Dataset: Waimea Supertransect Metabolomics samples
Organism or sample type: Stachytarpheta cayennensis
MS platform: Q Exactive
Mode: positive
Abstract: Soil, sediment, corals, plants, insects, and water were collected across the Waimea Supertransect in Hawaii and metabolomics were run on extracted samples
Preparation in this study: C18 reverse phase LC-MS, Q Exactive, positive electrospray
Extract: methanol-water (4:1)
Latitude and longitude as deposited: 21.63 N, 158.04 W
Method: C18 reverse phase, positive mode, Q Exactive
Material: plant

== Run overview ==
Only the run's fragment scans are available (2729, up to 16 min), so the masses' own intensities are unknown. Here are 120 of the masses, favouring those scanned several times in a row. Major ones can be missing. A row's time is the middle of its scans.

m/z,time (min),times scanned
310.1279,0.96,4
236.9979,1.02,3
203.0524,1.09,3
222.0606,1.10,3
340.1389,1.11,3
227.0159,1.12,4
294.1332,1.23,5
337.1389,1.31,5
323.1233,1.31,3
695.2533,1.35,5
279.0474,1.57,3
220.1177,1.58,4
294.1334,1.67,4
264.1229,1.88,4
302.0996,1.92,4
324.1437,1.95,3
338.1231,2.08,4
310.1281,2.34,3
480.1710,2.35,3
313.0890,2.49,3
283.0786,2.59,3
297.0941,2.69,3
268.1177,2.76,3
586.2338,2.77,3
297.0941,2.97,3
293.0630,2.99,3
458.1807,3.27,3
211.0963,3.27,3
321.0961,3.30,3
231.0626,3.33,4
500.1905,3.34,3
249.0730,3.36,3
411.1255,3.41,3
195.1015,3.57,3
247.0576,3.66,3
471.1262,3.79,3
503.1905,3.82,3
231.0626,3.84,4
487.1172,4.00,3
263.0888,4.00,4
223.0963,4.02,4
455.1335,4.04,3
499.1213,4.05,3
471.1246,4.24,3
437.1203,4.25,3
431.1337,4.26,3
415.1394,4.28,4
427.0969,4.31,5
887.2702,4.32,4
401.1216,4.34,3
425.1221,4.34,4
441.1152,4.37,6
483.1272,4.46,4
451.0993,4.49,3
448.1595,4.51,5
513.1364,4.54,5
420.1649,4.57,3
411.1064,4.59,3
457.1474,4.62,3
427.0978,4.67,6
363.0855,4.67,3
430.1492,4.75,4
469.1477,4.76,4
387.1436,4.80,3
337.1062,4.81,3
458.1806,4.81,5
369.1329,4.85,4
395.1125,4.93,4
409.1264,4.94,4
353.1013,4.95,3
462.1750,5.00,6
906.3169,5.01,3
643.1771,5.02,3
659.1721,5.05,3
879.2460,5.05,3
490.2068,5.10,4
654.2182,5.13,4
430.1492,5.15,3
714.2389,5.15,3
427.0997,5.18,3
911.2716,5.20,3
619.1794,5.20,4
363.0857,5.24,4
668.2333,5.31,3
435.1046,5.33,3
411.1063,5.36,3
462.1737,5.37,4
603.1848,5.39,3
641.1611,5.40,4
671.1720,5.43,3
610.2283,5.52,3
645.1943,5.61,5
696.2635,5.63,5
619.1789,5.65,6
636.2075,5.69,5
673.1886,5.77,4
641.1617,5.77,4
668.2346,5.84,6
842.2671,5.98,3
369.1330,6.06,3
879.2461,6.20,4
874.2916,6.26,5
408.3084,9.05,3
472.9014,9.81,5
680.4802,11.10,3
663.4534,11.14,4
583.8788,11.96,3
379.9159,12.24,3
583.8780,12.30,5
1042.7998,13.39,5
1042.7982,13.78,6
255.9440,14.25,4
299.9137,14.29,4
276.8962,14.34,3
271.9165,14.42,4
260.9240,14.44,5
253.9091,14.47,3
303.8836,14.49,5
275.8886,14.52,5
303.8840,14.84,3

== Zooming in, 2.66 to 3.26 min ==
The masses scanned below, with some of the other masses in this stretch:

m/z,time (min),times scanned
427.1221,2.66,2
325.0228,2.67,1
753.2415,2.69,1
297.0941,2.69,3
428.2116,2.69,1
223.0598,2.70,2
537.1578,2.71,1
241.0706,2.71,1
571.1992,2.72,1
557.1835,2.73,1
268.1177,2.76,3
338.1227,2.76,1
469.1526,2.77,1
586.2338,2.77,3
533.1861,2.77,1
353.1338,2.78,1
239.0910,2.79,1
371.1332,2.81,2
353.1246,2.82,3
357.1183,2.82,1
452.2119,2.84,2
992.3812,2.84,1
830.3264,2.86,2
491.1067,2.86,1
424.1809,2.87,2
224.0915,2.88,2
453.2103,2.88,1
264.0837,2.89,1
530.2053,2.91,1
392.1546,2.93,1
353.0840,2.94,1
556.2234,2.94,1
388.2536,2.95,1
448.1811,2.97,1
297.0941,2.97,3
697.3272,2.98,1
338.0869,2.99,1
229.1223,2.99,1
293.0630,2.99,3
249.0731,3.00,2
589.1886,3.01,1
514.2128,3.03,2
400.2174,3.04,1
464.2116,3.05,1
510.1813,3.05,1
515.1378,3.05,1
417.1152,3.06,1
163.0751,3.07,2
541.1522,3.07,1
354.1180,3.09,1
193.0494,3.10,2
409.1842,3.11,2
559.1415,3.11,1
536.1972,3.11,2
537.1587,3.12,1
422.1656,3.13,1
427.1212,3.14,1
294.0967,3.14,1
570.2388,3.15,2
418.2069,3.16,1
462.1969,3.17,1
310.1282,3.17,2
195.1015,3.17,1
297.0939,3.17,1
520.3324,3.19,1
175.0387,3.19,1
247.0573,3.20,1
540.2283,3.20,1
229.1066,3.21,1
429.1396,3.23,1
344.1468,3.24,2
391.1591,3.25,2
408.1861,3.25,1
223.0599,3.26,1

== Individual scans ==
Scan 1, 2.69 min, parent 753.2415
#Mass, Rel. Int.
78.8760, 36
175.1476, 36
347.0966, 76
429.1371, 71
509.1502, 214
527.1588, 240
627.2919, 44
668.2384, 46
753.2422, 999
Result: C29H46NaO21+; most likely C29H46O21 as [M+Na]+. No structure assigned.
Assigned peaks: 753.2422 precursor; 527.1588 C18H32NaO16+; 429.1371 C17H26NaO11+; 347.0966 C12H20NaO10+; 175.1476 C13H19+

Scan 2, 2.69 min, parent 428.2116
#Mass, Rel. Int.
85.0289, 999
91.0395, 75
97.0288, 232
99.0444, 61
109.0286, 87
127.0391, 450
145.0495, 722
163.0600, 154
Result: C17H34NO11+; most likely C17H30O11 as [M+NH4]+. No structure assigned.
Assigned peaks: 163.0600 C6H11O5+; 145.0495 C6H9O4+; 127.0391 C6H7O3+; 109.0286 C6H5O2+; 99.0444 C5H7O2+; 97.0288 C5H5O2+; 91.0395 C3H7O3+; 85.0289 C4H5O2+
Candidates for C17H30O11 [M+NH4]+, with the chance of each: CC(C)=CCOC1OC(COC2OC(CO)C(O)C(O)C2O)C(O)C(O)C1O (0.35); Lentztrehalose B, CC(C)=CCOC1C(CO)OC(OC2OC(CO)C(O)C(O)C2O)C(O)C1O (0.03); not listed (0.62)

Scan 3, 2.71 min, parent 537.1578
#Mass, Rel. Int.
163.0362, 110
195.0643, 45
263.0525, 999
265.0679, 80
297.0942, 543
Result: C23H30NaO13+; most likely C23H30O13 as [M+Na]+. No structure assigned.
Assigned peaks: 297.0942 C12H18NaO7+; 265.0679 C11H14NaO6+; 263.0525 C11H12NaO6+; 163.0362 C7H8NaO3+

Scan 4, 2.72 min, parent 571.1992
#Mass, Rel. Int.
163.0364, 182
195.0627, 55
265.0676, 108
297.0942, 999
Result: Ion formula C24H36NaO14+; adduct and structure open.
Assigned peaks: 297.0942 C12H18NaO7+; 195.0627 C8H12NaO4+; 163.0364 C7H8NaO3+

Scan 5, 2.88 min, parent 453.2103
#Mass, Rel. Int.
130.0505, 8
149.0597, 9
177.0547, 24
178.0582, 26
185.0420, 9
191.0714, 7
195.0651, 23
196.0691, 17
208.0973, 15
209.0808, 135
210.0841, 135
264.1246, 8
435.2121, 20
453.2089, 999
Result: Ion formula probably C21H34NaO9+. Another ion of the same compound would help confirm this.

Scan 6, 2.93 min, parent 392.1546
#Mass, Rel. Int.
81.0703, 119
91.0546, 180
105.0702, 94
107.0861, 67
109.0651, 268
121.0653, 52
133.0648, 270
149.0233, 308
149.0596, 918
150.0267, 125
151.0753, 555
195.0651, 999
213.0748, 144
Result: C16H26NO10+; most likely C16H22O10 as [M+NH4]+. No structure assigned. Likely class: Prenol lipids.
Assigned peaks: 195.0651 C10H11O4+; 151.0753 C9H11O2+; 149.0596 C9H9O2+; 149.0233 C8H5O3+; 133.0648 C9H9O+; 121.0653 C8H9O+; 109.0651 C7H9O+; 107.0861 C8H11+; 105.0702 C8H9+; 91.0546 C7H7+; 81.0703 C6H9+
Candidates for C16H22O10 [M+NH4]+, with the chance of each: O=C(O)C1=COC(OC2OC(CO)C(O)C(O)C2O)C2C1=CCC2CO (0.46); Gardoside, C=C1C(O)CC2C(C(=O)O)=COC(OC3OC(CO)C(O)C(O)C3O)C12 (0.06); not listed (0.48)

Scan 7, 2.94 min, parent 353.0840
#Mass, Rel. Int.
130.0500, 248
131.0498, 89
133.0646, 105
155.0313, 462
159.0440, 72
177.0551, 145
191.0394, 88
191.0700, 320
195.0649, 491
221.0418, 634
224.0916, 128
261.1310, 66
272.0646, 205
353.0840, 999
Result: C14H18NaO9+; most likely C14H18O9 as [M+Na]+. No structure assigned.
Assigned peaks: 353.0840 precursor; 221.0418 C9H10NaO5+; 195.0649 C10H11O4+; 191.0700 C11H11O3+; 177.0551 C10H9O3+; 159.0440 C10H7O2+; 155.0313 C5H8NaO4+; 133.0646 C9H9O+; 131.0498 C9H7O+

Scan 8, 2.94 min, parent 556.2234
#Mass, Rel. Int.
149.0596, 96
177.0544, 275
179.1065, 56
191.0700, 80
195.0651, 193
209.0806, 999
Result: C22H38NO15+; most likely C22H34O15 as [M+NH4]+. No structure assigned. Likely class: Prenol lipids.
Assigned peaks: 209.0806 C11H13O4+; 195.0651 C10H11O4+; 191.0700 C11H11O3+; 179.1065 C11H15O2+; 177.0544 C10H9O3+; 149.0596 C9H9O2+

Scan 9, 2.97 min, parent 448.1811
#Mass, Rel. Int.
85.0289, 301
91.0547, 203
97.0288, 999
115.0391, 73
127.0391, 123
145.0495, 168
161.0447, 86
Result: C19H30NO11+; most likely C19H26O11 as [M+NH4]+. No structure assigned. Likely class: Organooxygen compounds.
Assigned peaks: 161.0447 C6H9O5+; 145.0495 C6H9O4+; 127.0391 C6H7O3+; 115.0391 C5H7O3+; 97.0288 C5H5O2+; 91.0547 C7H7+; 85.0289 C4H5O2+

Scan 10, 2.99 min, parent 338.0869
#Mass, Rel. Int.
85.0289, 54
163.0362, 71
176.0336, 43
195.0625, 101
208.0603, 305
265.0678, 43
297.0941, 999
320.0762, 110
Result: Neutral losses: H2O to 320.0762. Low-mass fragments fit 85.0289 C4H5O2+.

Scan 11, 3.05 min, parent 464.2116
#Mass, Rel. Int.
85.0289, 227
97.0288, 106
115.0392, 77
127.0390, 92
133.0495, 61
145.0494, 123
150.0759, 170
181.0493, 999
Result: C20H34NO11+; most likely C20H30O11 as [M+NH4]+. No structure assigned.
Assigned peaks: 181.0493 C9H9O4+; 150.0759 C5H12NO4+; 145.0494 C6H9O4+; 133.0495 C5H9O4+; 127.0390 C6H7O3+; 115.0392 C5H7O3+; 97.0288 C5H5O2+; 85.0289 C4H5O2+

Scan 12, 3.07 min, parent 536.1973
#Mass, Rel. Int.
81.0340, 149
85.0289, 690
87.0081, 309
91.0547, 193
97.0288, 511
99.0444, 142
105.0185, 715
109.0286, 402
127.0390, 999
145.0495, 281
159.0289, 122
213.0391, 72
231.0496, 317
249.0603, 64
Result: C22H34NO14+; most likely C22H30O14 as [M+NH4]+. No structure assigned. Likely class: Organooxygen compounds.
Assigned peaks: 249.0603 C9H13O8+; 231.0496 C9H11O7+; 213.0391 C9H9O6+; 159.0289 C6H7O5+; 145.0495 C6H9O4+; 127.0390 C6H7O3+; 109.0286 C6H5O2+; 105.0185 C3H5O4+; 99.0444 C5H7O2+; 97.0288 C5H5O2+; 91.0547 C7H7+; 87.0081 C3H3O3+; 85.0289 C4H5O2+; 81.0340 C5H5O+

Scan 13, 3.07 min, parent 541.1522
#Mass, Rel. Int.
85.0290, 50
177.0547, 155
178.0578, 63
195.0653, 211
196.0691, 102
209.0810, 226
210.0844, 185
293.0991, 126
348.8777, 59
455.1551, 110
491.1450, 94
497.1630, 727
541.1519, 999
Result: Elutes with scan 12, and the two masses fit one molecule, C22H30O14, as [M+NH4]+ there and [M+Na]+ here. So this ion is probably C22H30NaO14+.
Assigned peaks: 541.1519 precursor; 497.1630 C21H30NaO12+; 455.1551 C21H27O11+; 209.0810 C11H13O4+; 195.0653 C10H11O4+; 177.0547 C10H9O3+; 85.0290 C4H5O2+

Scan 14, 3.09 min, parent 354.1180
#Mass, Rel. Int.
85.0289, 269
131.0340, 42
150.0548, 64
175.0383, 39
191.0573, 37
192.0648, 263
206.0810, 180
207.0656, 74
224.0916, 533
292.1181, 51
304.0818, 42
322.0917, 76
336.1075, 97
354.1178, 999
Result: Ion formula C16H20NO8+; adduct and structure open.
Assigned peaks: 354.1178 precursor; 336.1075 C16H18NO7+; 304.0818 C15H14NO6+; 292.1181 C15H18NO5+; 224.0916 C11H14NO4+; 207.0656 C11H11O4+; 206.0810 C11H12NO3+; 175.0383 C10H7O3+; 150.0548 C8H8NO2+; 131.0340 C5H7O4+; 85.0289 C4H5O2+

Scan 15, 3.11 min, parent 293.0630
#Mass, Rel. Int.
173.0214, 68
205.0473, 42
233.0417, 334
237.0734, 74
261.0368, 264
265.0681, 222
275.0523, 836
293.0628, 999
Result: C12H14NaO7+; most likely C12H14O7 as [M+Na]+. No structure assigned.
Assigned peaks: 293.0628 precursor; 275.0523 C12H12NaO6+; 265.0681 C11H14NaO6+; 261.0368 C11H10NaO6+; 237.0734 C10H14NaO5+; 233.0417 C10H10NaO5+; 205.0473 C9H10NaO4+; 173.0214 C8H6NaO3+

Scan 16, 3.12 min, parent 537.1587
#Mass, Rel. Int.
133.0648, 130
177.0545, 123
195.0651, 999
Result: Tentative formulas, best first: C25H29O13+ 0.42.

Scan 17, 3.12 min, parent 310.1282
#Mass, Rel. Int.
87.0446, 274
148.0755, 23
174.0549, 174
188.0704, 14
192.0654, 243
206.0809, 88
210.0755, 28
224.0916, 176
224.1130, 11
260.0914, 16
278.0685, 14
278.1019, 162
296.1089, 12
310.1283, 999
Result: C15H20NO6+; most likely C15H19NO6 as [M+H]+. No structure assigned.
Assigned peaks: 310.1283 precursor; 278.1019 C14H16NO5+; 260.0914 C14H14NO4+; 224.0916 C11H14NO4+; 210.0755 C10H12NO4+; 206.0809 C11H12NO3+; 192.0654 C10H10NO3+; 188.0704 C11H10NO2+; 174.0549 C10H8NO2+; 148.0755 C9H10NO+; 87.0446 C4H7O2+

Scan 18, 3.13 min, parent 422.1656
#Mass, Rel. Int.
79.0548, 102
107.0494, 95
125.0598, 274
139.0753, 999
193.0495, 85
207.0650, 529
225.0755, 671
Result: C17H28NO11+; most likely C17H24O11 as [M+NH4]+. No structure assigned. Likely class: Prenol lipids.
Assigned peaks: 225.0755 C11H13O5+; 207.0650 C11H11O4+; 193.0495 C10H9O4+; 139.0753 C8H11O2+; 125.0598 C7H9O2+; 107.0494 C7H7O+; 79.0548 C6H7+

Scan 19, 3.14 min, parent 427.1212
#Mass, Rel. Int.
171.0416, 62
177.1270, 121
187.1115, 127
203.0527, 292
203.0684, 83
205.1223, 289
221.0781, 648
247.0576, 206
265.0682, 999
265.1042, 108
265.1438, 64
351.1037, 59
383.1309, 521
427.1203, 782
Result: Elutes with scan 18, and the two masses fit one molecule, C17H24O11, as [M+NH4]+ there and [M+Na]+ here. That would make the ion C17H24NaO11+.
Assigned peaks: 427.1203 precursor; 383.1309 C16H24NaO9+; 265.1438 C15H21O4+; 265.1042 C12H18NaO5+; 265.0682 C11H14NaO6+; 247.0576 C11H12NaO5+; 221.0781 C10H14NaO4+; 205.1223 C13H17O2+; 203.0684 C10H12NaO3+; 203.0527 C6H12NaO6+; 187.1115 C13H15O+; 177.1270 C12H17O+; 171.0416 C9H8NaO2+

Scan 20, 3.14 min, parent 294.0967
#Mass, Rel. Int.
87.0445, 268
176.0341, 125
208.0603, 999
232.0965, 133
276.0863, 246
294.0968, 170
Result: C14H16NO6+; most likely C14H15NO6 as [M+H]+. No structure assigned.
Assigned peaks: 294.0968 precursor; 276.0863 C14H14NO5+; 232.0965 C13H14NO3+; 208.0603 C10H10NO4+; 176.0341 C9H6NO3+; 87.0445 C4H7O2+

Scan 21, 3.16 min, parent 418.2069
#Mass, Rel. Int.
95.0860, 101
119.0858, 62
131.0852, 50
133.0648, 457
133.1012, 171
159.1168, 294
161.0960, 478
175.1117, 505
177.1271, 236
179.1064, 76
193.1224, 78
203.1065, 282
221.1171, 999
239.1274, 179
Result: C19H32NO9+; most likely C19H28O9 as [M+NH4]+. No structure assigned.
Assigned peaks: 239.1274 C13H19O4+; 221.1171 C13H17O3+; 203.1065 C13H15O2+; 193.1224 C12H17O2+; 179.1064 C11H15O2+; 177.1271 C12H17O+; 175.1117 C12H15O+; 161.0960 C11H13O+; 159.1168 C12H15+; 133.1012 C10H13+; 133.0648 C9H9O+; 131.0852 C10H11+; 119.0858 C9H11+; 95.0860 C7H11+

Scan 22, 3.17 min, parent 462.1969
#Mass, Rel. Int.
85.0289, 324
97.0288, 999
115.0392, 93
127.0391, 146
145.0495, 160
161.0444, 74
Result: C20H32NO11+; most likely C20H28O11 as [M+NH4]+. No structure assigned. Likely class: Organooxygen compounds.
Assigned peaks: 161.0444 C6H9O5+; 145.0495 C6H9O4+; 127.0391 C6H7O3+; 115.0392 C5H7O3+; 97.0288 C5H5O2+; 85.0289 C4H5O2+

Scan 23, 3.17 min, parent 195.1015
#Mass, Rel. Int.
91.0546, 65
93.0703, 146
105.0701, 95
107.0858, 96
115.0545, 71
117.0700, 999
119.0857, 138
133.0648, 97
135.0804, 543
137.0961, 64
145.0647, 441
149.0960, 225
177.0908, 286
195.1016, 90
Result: Ion formula C11H15O3+; adduct and structure open.
Assigned peaks: 195.1016 precursor; 177.0908 C11H13O2+; 149.0960 C10H13O+; 145.0647 C10H9O+; 137.0961 C9H13O+; 135.0804 C9H11O+; 133.0648 C9H9O+; 119.0857 C9H11+; 117.0700 C9H9+; 115.0545 C9H7+; 107.0858 C8H11+; 105.0701 C8H9+; 93.0703 C7H9+; 91.0546 C7H7+

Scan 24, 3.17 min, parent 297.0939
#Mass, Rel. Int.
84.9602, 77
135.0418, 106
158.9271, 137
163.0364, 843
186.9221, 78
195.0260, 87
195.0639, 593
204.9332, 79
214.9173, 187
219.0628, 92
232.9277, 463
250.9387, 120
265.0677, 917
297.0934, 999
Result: C12H18NaO7+; most likely C12H18O7 as [M+Na]+. No structure assigned.

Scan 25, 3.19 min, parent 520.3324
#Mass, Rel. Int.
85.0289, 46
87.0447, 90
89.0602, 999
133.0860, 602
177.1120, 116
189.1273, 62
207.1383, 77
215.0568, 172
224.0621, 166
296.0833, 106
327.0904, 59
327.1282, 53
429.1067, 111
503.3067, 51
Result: Likely undecaethylene glycol, OCCOCCOCCOCCOCCOCCOCCOCCOCCOCCOCCO (C22H46O12, [M+NH4]+).
Assigned peaks: 503.3067 C22H47O12+; 207.1383 C13H19O2+; 189.1273 C13H17O+; 177.1120 C8H17O4+ from *CCOCCOCCOCCO; 133.0860 C6H13O3+ from *CCOCCOCCO; 89.0602 C4H9O2+ from *CCOCCO; 87.0447 C4H7O2+; 85.0289 C4H5O2+
Candidates for C22H46O12 [M+NH4]+, with the chance of each: undecaethylene glycol, OCCOCCOCCOCCOCCOCCOCCOCCOCCOCCOCCO (0.76); not listed (0.24)

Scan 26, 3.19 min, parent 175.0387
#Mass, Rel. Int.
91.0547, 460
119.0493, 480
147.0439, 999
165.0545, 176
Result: Ion formula C10H7O3+; adduct and structure open.
Assigned peaks: 147.0439 C9H7O2+; 119.0493 C8H7O+; 91.0547 C7H7+

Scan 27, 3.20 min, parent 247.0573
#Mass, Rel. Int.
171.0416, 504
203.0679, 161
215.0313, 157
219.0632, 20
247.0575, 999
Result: C11H12NaO5+; most likely C11H12O5 as [M+Na]+. No structure assigned.
Assigned peaks: 247.0575 precursor; 219.0632 C10H12NaO4+; 215.0313 C10H8NaO4+; 203.0679 C10H12NaO3+; 171.0416 C9H8NaO2+

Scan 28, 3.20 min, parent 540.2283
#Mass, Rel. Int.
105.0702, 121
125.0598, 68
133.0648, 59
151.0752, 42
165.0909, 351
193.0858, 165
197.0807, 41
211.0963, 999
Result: C22H38NO14+; most likely C22H34O14 as [M+NH4]+. No structure assigned. Likely class: Prenol lipids.
Assigned peaks: 211.0963 C11H15O4+; 197.0807 C10H13O4+; 193.0858 C11H13O3+; 165.0909 C10H13O2+; 151.0752 C9H11O2+; 133.0648 C9H9O+; 125.0598 C7H9O2+; 105.0702 C8H9+

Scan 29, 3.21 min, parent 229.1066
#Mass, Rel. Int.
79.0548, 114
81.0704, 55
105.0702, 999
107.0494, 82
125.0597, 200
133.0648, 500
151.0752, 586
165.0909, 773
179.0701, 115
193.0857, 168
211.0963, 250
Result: C11H17O5+; most likely C11H16O5 as [M+H]+. No structure assigned.
Assigned peaks: 211.0963 C11H15O4+; 193.0857 C11H13O3+; 179.0701 C10H11O3+; 165.0909 C10H13O2+; 151.0752 C9H11O2+; 133.0648 C9H9O+; 125.0597 C7H9O2+; 107.0494 C7H7O+; 105.0702 C8H9+; 81.0704 C6H9+; 79.0548 C6H7+
Candidates for C11H16O5 [M+H]+, with the chance of each: COC(=O)C1C(O)CCC2C(C)OC(=O)C21 (0.08); COC(=O)C1COC(=O)C2C(C)C(O)CC12 (0.04); not listed (0.88)

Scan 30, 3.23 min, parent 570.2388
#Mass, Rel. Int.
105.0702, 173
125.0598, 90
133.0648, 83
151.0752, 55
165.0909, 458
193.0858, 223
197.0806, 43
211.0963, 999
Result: C23H40NO15+; most likely C23H36O15 as [M+NH4]+. No structure assigned. Likely class: Prenol lipids.
Assigned peaks: 211.0963 C11H15O4+; 197.0806 C10H13O4+; 193.0858 C11H13O3+; 165.0909 C10H13O2+; 151.0752 C9H11O2+; 133.0648 C9H9O+; 125.0598 C7H9O2+; 105.0702 C8H9+

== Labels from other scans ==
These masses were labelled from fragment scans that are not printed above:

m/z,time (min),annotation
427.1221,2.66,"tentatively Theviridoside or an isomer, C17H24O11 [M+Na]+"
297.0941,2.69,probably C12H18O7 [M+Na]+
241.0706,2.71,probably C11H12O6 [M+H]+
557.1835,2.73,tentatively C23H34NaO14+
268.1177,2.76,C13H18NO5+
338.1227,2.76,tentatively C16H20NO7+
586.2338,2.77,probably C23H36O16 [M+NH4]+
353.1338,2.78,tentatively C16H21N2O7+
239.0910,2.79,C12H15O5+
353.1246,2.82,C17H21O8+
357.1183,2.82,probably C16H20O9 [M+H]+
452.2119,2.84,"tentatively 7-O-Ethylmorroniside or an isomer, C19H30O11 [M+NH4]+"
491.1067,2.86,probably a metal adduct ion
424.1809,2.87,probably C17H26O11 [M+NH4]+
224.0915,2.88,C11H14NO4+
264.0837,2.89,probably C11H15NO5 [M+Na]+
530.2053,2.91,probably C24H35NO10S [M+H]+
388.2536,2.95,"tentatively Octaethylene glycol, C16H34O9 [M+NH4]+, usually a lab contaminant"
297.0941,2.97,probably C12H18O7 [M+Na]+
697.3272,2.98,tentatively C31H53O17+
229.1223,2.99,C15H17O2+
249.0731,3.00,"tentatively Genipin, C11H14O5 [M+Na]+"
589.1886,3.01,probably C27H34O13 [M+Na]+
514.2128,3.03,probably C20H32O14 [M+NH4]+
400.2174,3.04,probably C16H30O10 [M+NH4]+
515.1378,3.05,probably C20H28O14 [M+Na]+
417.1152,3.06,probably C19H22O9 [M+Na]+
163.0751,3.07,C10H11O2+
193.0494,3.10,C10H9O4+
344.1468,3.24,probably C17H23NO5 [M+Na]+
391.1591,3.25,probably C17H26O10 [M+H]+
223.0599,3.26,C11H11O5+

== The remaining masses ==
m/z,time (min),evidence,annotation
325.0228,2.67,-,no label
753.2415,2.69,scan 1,probably C29H46O21 [M+Na]+
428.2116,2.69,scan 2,probably C17H30O11 [M+NH4]+
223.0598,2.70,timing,probably [M+H-H2O]+ of the molecule that gives 241.0706 (C11H12O6)
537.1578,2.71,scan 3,probably C23H30O13 [M+Na]+
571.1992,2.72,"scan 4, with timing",probably [2M+Na]+ of the molecule that gives 297.0941 (C12H18O7)
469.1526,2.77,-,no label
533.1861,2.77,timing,probably [M+H-2H2O]+ of the molecule that gives 586.2338 (C23H36O16)
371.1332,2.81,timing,probably [M+H-2H2O]+ of the molecule that gives 424.1809 (C17H26O11)
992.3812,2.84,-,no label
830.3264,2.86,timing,probably [2M+NH4]+ of the molecule that gives 424.1809 (C17H26O11)
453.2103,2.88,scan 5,tentatively C21H34NaO9+
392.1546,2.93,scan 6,probably C16H22O10 [M+NH4]+
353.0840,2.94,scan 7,probably C14H18O9 [M+Na]+
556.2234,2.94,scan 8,probably C22H34O15 [M+NH4]+
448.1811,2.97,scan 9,probably C19H26O11 [M+NH4]+
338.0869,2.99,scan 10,no label
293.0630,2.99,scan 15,probably C12H14O7 [M+Na]+
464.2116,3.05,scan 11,probably C20H30O11 [M+NH4]+
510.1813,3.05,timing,probably [M+NH4]+ of the molecule that gives 515.1378 (C20H28O14)
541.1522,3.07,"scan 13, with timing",probably [M+Na]+ of the molecule that gives 536.1972 (C22H30O14)
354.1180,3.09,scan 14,C16H20NO8+
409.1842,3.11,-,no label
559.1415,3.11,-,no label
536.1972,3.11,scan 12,probably C22H30O14 [M+NH4]+
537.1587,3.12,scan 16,no label
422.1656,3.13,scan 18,probably C17H24O11 [M+NH4]+
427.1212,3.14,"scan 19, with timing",probably [M+Na]+ of the molecule that gives 422.1656 (C17H24O11)
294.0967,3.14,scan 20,probably C14H15NO6 [M+H]+
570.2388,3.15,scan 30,probably C23H36O15 [M+NH4]+
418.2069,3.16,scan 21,probably C19H28O9 [M+NH4]+
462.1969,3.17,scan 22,probably C20H28O11 [M+NH4]+
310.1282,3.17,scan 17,probably C15H19NO6 [M+H]+
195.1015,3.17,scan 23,C11H15O3+
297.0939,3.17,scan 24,probably C12H18O7 [M+Na]+
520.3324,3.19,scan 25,"likely undecaethylene glycol, C22H46O12 [M+NH4]+, usually a lab contaminant"
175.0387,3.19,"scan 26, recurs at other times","C10H7O3+ (perhaps background, or a peak's tail)"
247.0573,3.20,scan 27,probably C11H12O5 [M+Na]+
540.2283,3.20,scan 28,probably C22H34O14 [M+NH4]+
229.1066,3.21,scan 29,probably C11H16O5 [M+H]+
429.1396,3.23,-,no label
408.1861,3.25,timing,probably [M+NH4]+ of the molecule that gives 391.1591 (C17H26O10)

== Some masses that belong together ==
- At 2.69 min, 2 masses probably come from one molecule, C12H18O7: 297.0941 [M+Na]+ and 571.1992 [2M+Na]+.
- At 2.71 min, 2 masses probably come from one molecule, C11H12O6: 241.0706 [M+H]+ and 223.0598 [M+H-H2O]+.
- At 2.77 min, 2 masses probably come from one molecule, C23H36O16: 586.2338 [M+NH4]+ and 533.1861 [M+H-2H2O]+.
- At 2.87 min, 3 masses probably come from one molecule, C17H26O11: 424.1809 [M+NH4]+, 371.1332 [M+H-2H2O]+ and 830.3264 [2M+NH4]+.
- At 3.05 min, 2 masses probably come from one molecule, C20H28O14: 515.1378 [M+Na]+ and 510.1813 [M+NH4]+.
- At 3.11 min, 2 masses probably come from one molecule, C22H30O14: 536.1972 [M+NH4]+ and 541.1522 [M+Na]+.
- At 3.13 min, 2 masses probably come from one molecule, C17H24O11: 422.1656 [M+NH4]+ and 427.1212 [M+Na]+.
- At 3.25 min, 2 masses probably come from one molecule, C17H26O10: 391.1591 [M+H]+ and 408.1861 [M+NH4]+.